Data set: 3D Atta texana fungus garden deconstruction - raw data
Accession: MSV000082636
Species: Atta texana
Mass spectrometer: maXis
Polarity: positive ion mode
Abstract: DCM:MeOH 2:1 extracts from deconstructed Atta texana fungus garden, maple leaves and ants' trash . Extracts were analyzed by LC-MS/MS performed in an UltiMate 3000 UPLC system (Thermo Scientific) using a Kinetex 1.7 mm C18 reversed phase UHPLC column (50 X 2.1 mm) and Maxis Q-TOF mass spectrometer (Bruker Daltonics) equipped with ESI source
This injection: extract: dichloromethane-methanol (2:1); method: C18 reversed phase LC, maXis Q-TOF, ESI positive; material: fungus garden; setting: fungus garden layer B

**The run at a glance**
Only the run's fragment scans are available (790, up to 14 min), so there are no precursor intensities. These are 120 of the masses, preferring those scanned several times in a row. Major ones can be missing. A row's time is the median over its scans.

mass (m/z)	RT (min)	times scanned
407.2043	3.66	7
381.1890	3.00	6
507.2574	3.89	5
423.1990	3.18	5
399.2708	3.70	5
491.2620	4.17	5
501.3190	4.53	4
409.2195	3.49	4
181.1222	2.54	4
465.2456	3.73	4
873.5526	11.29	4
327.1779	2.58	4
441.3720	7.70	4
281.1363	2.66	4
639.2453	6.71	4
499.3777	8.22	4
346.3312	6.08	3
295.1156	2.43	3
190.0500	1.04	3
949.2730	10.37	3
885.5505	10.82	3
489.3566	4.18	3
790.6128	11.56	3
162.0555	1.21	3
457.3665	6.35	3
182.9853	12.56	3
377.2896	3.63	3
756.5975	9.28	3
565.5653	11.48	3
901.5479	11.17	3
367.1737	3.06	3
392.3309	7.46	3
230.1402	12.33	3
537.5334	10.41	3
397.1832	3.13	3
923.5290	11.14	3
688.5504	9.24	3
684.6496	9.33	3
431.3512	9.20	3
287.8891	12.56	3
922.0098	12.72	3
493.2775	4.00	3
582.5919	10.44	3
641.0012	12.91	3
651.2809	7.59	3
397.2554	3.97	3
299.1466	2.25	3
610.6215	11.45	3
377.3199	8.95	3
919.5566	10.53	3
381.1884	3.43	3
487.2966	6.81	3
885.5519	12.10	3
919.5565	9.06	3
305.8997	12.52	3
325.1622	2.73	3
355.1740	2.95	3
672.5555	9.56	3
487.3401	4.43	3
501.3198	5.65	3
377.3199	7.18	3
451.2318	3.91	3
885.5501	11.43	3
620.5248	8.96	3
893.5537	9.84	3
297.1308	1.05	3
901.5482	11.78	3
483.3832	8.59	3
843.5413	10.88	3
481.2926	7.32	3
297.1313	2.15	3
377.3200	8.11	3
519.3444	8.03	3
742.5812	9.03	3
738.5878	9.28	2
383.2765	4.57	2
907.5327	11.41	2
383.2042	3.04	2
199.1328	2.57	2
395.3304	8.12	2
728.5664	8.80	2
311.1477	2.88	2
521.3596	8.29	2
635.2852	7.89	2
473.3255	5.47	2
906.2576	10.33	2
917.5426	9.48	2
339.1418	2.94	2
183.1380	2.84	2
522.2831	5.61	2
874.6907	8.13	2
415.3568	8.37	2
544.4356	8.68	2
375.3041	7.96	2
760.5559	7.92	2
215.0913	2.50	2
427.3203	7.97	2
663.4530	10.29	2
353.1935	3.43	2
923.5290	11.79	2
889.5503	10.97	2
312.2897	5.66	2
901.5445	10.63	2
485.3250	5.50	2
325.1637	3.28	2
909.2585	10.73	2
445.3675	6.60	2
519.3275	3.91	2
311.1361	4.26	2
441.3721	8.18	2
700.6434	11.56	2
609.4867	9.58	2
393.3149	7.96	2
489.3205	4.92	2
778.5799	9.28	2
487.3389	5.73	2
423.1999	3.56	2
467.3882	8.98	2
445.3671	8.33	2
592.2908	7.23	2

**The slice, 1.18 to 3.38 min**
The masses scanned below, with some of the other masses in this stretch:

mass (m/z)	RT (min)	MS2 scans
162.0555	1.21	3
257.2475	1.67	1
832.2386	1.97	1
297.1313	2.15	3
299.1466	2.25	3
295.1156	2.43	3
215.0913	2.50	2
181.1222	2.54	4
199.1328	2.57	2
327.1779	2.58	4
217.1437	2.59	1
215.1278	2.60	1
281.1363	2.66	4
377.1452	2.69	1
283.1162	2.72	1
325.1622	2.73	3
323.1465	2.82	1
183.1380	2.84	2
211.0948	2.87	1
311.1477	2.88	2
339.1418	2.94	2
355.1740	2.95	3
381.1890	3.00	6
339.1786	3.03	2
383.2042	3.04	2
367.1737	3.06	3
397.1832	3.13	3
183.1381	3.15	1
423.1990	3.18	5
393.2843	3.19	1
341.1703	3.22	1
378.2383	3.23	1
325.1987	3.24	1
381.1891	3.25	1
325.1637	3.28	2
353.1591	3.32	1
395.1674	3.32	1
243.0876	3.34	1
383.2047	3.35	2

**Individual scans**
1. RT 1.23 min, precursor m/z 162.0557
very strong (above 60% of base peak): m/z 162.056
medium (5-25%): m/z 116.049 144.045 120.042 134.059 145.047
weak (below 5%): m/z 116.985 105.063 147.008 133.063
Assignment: Precursor loses H2O to 144.045, CH2O2 to 116.049. Ion C9H8NO2+, likely [M+H]+ of C9H7NO2; structure open. A better scan would help confirm this. Confidence 0.89.
Structure candidates for C9H7NO2 [M+H]+, most likely first: 2,8-Quinolinediol, O=c1ccc2cccc(O)c2[nH]1: 0.23; 3-hydroxy-1H-quinolin-2-one, O=c1[nH]c2ccccc2cc1O: 0.07; 2,4-Quinolinediol, Oc1cc(O)c2ccccc2n1: 0.04; not listed: 0.66

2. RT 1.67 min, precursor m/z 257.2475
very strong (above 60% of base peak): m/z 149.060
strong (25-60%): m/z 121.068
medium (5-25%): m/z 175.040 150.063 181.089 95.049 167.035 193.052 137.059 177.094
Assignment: Not annotated.

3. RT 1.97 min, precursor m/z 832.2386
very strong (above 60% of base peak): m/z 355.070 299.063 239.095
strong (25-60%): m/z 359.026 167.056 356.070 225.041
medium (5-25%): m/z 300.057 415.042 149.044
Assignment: Reads as siloxane background ion. Confidence 0.95.

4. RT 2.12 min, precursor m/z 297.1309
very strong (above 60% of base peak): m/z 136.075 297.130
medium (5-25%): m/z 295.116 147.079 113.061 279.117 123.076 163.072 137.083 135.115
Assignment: Tentative composition C13H22NaO6+. A better scan would help confirm this.

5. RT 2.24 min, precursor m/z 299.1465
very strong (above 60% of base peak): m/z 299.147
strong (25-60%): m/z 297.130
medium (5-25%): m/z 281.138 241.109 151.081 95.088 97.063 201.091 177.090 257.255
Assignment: Tentative composition C13H24NaO6+. A better scan would help confirm this.

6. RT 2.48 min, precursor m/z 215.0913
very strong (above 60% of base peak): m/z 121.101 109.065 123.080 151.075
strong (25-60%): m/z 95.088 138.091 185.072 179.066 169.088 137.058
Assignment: Precursor loses CH2O2 + H2O to 151.075. Tentative composition C10H15O5+.

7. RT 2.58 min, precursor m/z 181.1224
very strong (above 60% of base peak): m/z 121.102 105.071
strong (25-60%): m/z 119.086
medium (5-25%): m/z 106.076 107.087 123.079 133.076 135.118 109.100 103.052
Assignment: Precursor loses C2H4O2 to 121.102. Ion formula C11H17O2+; adduct and structure open. This ion alone may not settle the call.

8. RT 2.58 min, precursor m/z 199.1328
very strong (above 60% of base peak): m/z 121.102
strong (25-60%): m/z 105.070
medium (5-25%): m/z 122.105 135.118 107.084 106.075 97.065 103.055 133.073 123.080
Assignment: Precursor loses CH2O2 + H2O to 135.118. Assigned ions: 121.102 C9H13+, 107.084 C8H11+, 105.070 C8H9+. Ion C11H19O3+, likely [M+H]+ of C11H18O3; structure open. Confidence 0.82.
Structure candidates for C11H18O3 [M+H]+, most likely first: CC1(C)CC(O)CC2(C)OC(=O)CC12: 0.23; not listed: 0.77

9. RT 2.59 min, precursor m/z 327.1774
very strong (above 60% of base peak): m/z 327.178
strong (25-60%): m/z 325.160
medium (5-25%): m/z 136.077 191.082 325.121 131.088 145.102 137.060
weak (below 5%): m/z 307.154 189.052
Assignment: Small ions: 145.102 C11H13+.

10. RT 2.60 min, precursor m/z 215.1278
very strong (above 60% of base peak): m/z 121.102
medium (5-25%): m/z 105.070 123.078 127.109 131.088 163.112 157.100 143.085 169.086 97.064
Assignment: Fragment formulas: 169.086 C9H13O3+, 143.085 C11H11+, 121.102 C9H13+, 105.070 C8H9+, 97.064 C6H9O+. Tentative composition C11H19O4+. Confidence 0.88.

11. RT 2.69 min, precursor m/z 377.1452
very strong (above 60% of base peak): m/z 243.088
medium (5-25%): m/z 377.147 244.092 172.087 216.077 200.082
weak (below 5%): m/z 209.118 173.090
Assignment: Assigned product ions: 243.088 C12H11N4O2+, 216.077 C11H10N3O2+, 172.087 C10H10N3+. [M+H]+ of C17H20N4O6, probably Riboflavin, Cc1cc2nc3c(=O)[nH]c(=O)nc-3n(CC(O)C(O)C(O)CO)c2cc1C. Confidence 0.89. Likely class: Pteridines and derivatives.
Structure candidates for C17H20N4O6 [M+H]+, most likely first: Riboflavin, Cc1cc2nc3c(=O)[nH]c(=O)nc-3n(CC(O)C(O)C(O)CO)c2cc1C: 0.89; not listed: 0.11

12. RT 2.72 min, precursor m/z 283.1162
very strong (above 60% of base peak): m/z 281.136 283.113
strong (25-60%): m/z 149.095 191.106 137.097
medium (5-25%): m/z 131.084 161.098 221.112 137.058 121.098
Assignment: Precursor loses C6H10O4 to 137.058.

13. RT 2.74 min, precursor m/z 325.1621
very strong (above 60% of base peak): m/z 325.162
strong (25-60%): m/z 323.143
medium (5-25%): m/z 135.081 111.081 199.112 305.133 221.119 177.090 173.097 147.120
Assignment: Tentative composition C15H26NaO6+. A better scan would help confirm this.

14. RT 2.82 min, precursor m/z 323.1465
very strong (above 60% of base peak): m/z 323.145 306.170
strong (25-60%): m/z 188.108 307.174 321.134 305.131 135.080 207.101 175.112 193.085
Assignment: Tentative composition C15H24NaO6+. A better scan would help confirm this.

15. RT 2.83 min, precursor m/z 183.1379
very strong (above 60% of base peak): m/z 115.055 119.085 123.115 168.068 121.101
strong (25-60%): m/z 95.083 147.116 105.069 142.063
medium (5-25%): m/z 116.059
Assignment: Assigned product ions: 147.116 C11H15+, 121.101 C9H13+, 119.085 C9H11+. Ion formula C11H19O2+; adduct and structure open.

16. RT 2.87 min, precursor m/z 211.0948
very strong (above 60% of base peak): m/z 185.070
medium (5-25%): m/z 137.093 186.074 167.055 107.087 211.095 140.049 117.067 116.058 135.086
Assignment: Unassigned.

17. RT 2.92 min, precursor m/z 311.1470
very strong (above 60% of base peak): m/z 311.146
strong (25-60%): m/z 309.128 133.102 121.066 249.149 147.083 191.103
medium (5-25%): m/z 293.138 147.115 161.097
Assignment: Tentative composition C14H24NaO6+. A better scan would help confirm this.

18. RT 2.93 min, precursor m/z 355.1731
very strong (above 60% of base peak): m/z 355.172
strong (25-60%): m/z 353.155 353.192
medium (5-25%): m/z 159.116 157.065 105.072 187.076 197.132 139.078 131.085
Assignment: Tentative composition C16H28NaO7+. A better scan would help confirm this.

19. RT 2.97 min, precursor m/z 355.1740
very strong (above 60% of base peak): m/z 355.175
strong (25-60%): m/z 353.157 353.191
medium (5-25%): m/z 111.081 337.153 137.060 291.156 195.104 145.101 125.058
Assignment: Tentative composition C16H28NaO7+. A better scan would help confirm this.

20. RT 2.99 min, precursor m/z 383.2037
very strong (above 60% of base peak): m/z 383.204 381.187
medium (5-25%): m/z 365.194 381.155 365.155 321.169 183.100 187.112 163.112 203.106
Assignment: Precursor loses H2O to 365.194. Small ions: 163.112 C11H15O+.

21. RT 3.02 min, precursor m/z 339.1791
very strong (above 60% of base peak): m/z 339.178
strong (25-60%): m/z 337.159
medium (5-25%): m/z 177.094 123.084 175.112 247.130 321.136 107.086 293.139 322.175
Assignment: Precursor loses C2H6O to 293.139. Small ions: 107.086 C8H11+.

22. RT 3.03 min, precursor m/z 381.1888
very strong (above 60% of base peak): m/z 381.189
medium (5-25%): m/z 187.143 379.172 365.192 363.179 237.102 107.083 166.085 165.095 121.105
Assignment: Precursor loses H2O to 363.179. Tentative composition C18H30NaO7+. This ion alone may not settle the call.

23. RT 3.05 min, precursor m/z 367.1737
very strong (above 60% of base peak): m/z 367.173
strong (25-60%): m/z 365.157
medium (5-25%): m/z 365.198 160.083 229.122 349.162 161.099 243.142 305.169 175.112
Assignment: Tentative composition C19H27O7+. A better scan would help confirm this.

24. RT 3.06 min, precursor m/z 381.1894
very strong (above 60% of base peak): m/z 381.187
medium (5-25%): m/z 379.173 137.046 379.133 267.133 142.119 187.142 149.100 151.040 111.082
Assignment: No confident match or formula.

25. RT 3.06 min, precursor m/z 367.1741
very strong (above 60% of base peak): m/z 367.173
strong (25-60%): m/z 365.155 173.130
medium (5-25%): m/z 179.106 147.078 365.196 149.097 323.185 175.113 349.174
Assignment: Precursor loses CO2 to 323.185. Fragment formulas: 323.185 C18H27O5+, 179.106 C11H15O2+, 149.097 C10H13O+. Tentative composition C19H27O7+.

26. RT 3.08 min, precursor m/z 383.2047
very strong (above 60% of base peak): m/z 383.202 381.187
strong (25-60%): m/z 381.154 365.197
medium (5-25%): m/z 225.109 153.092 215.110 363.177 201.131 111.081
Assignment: No annotation.

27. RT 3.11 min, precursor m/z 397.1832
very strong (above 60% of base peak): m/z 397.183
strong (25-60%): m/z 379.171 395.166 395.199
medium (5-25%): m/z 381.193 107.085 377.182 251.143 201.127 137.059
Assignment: Precursor loses H2O to 379.171. Tentative composition C20H29O8+. A better scan would help confirm this.

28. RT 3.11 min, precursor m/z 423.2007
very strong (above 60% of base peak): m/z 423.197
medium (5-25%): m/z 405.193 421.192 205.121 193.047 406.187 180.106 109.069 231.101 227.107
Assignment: Tentative composition C20H32NaO8+. A better scan would help confirm this.

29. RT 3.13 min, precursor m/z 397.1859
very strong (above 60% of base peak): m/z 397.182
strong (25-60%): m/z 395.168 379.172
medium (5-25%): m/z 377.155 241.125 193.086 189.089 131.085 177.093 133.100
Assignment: Small ions: 131.085 C10H11+.

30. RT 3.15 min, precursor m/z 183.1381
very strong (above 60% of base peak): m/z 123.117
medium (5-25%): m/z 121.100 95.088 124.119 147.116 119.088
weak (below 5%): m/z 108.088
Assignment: Precursor loses C2H4O2 to 123.117. Ion C11H19O2+, likely [M+H]+ of C11H18O2; structure open. A better scan would help confirm this. Confidence 0.76.

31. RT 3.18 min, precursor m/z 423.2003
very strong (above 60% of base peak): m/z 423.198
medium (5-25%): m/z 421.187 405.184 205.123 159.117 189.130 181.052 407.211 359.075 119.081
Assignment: Tentative composition C20H32NaO8+. A better scan would help confirm this.

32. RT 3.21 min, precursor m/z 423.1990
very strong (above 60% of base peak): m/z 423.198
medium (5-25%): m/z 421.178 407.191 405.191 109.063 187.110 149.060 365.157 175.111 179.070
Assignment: Tentative composition C20H32NaO8+. A better scan would help confirm this. Confidence 0.87.

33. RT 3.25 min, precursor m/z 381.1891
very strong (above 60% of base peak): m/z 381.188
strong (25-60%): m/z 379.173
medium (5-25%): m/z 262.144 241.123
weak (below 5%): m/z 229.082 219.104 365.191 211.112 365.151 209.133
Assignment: Tentative composition C20H29O7+. A better scan would help confirm this.

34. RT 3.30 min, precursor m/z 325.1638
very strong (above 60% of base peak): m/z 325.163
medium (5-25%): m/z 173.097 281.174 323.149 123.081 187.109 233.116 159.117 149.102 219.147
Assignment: Precursor loses CO2 to 281.174. Fragment formulas: 281.174 C16H25O4+, 173.097 C12H13O+. Ion C17H25O6+, likely [M+H]+ of C17H24O6; structure open.

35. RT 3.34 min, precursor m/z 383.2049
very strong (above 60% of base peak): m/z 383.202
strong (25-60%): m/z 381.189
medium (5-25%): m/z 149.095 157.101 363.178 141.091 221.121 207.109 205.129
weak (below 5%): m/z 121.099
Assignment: Small ions: 157.101 C12H13+.

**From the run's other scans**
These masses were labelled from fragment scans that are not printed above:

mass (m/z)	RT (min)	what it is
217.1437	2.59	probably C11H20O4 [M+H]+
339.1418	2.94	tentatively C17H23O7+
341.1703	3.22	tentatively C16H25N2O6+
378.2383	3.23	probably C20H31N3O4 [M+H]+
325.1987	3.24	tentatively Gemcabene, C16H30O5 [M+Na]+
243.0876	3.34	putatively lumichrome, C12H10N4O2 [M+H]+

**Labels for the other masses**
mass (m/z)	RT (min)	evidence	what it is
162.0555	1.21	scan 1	probably C9H7NO2 [M+H]+
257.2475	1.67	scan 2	unlabelled
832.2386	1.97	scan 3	probably a siloxane background ion
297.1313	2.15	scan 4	tentatively C13H22NaO6+
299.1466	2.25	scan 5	tentatively C13H24NaO6+
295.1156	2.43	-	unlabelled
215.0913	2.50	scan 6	tentatively C10H15O5+
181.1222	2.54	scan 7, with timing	probably [M+H-2H2O]+ of the molecule that gives 217.1437 (C11H20O4)
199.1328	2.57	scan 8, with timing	probably [M+H-H2O]+ of the molecule that gives 217.1437 (C11H20O4)
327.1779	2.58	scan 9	unlabelled
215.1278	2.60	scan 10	tentatively C11H19O4+
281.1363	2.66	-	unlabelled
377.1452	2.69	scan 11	likely Riboflavin, C17H20N4O6 [M+H]+
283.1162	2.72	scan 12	unlabelled
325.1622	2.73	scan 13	tentatively C15H26NaO6+
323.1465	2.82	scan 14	tentatively C15H24NaO6+
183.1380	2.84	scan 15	probably C11H19O2+
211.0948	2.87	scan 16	unlabelled
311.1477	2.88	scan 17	tentatively C14H24NaO6+
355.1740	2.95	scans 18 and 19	tentatively C16H28NaO7+
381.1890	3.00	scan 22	tentatively C18H30NaO7+
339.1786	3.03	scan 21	unlabelled
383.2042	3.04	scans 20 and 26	unlabelled
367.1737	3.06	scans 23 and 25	tentatively C19H27O7+
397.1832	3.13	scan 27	tentatively C20H29O8+
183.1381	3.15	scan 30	probably C11H18O2 [M+H]+
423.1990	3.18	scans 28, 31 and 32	tentatively C20H32NaO8+
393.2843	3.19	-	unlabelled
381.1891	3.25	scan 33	tentatively C20H29O7+
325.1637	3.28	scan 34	probably C17H24O6 [M+H]+
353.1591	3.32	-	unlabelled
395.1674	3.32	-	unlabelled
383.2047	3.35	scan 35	unlabelled

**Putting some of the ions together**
- At 2.59 min, 3 masses probably come from one molecule, C11H20O4: 217.1437 [M+H]+, 199.1328 [M+H-H2O]+ and 181.1222 [M+H-2H2O]+.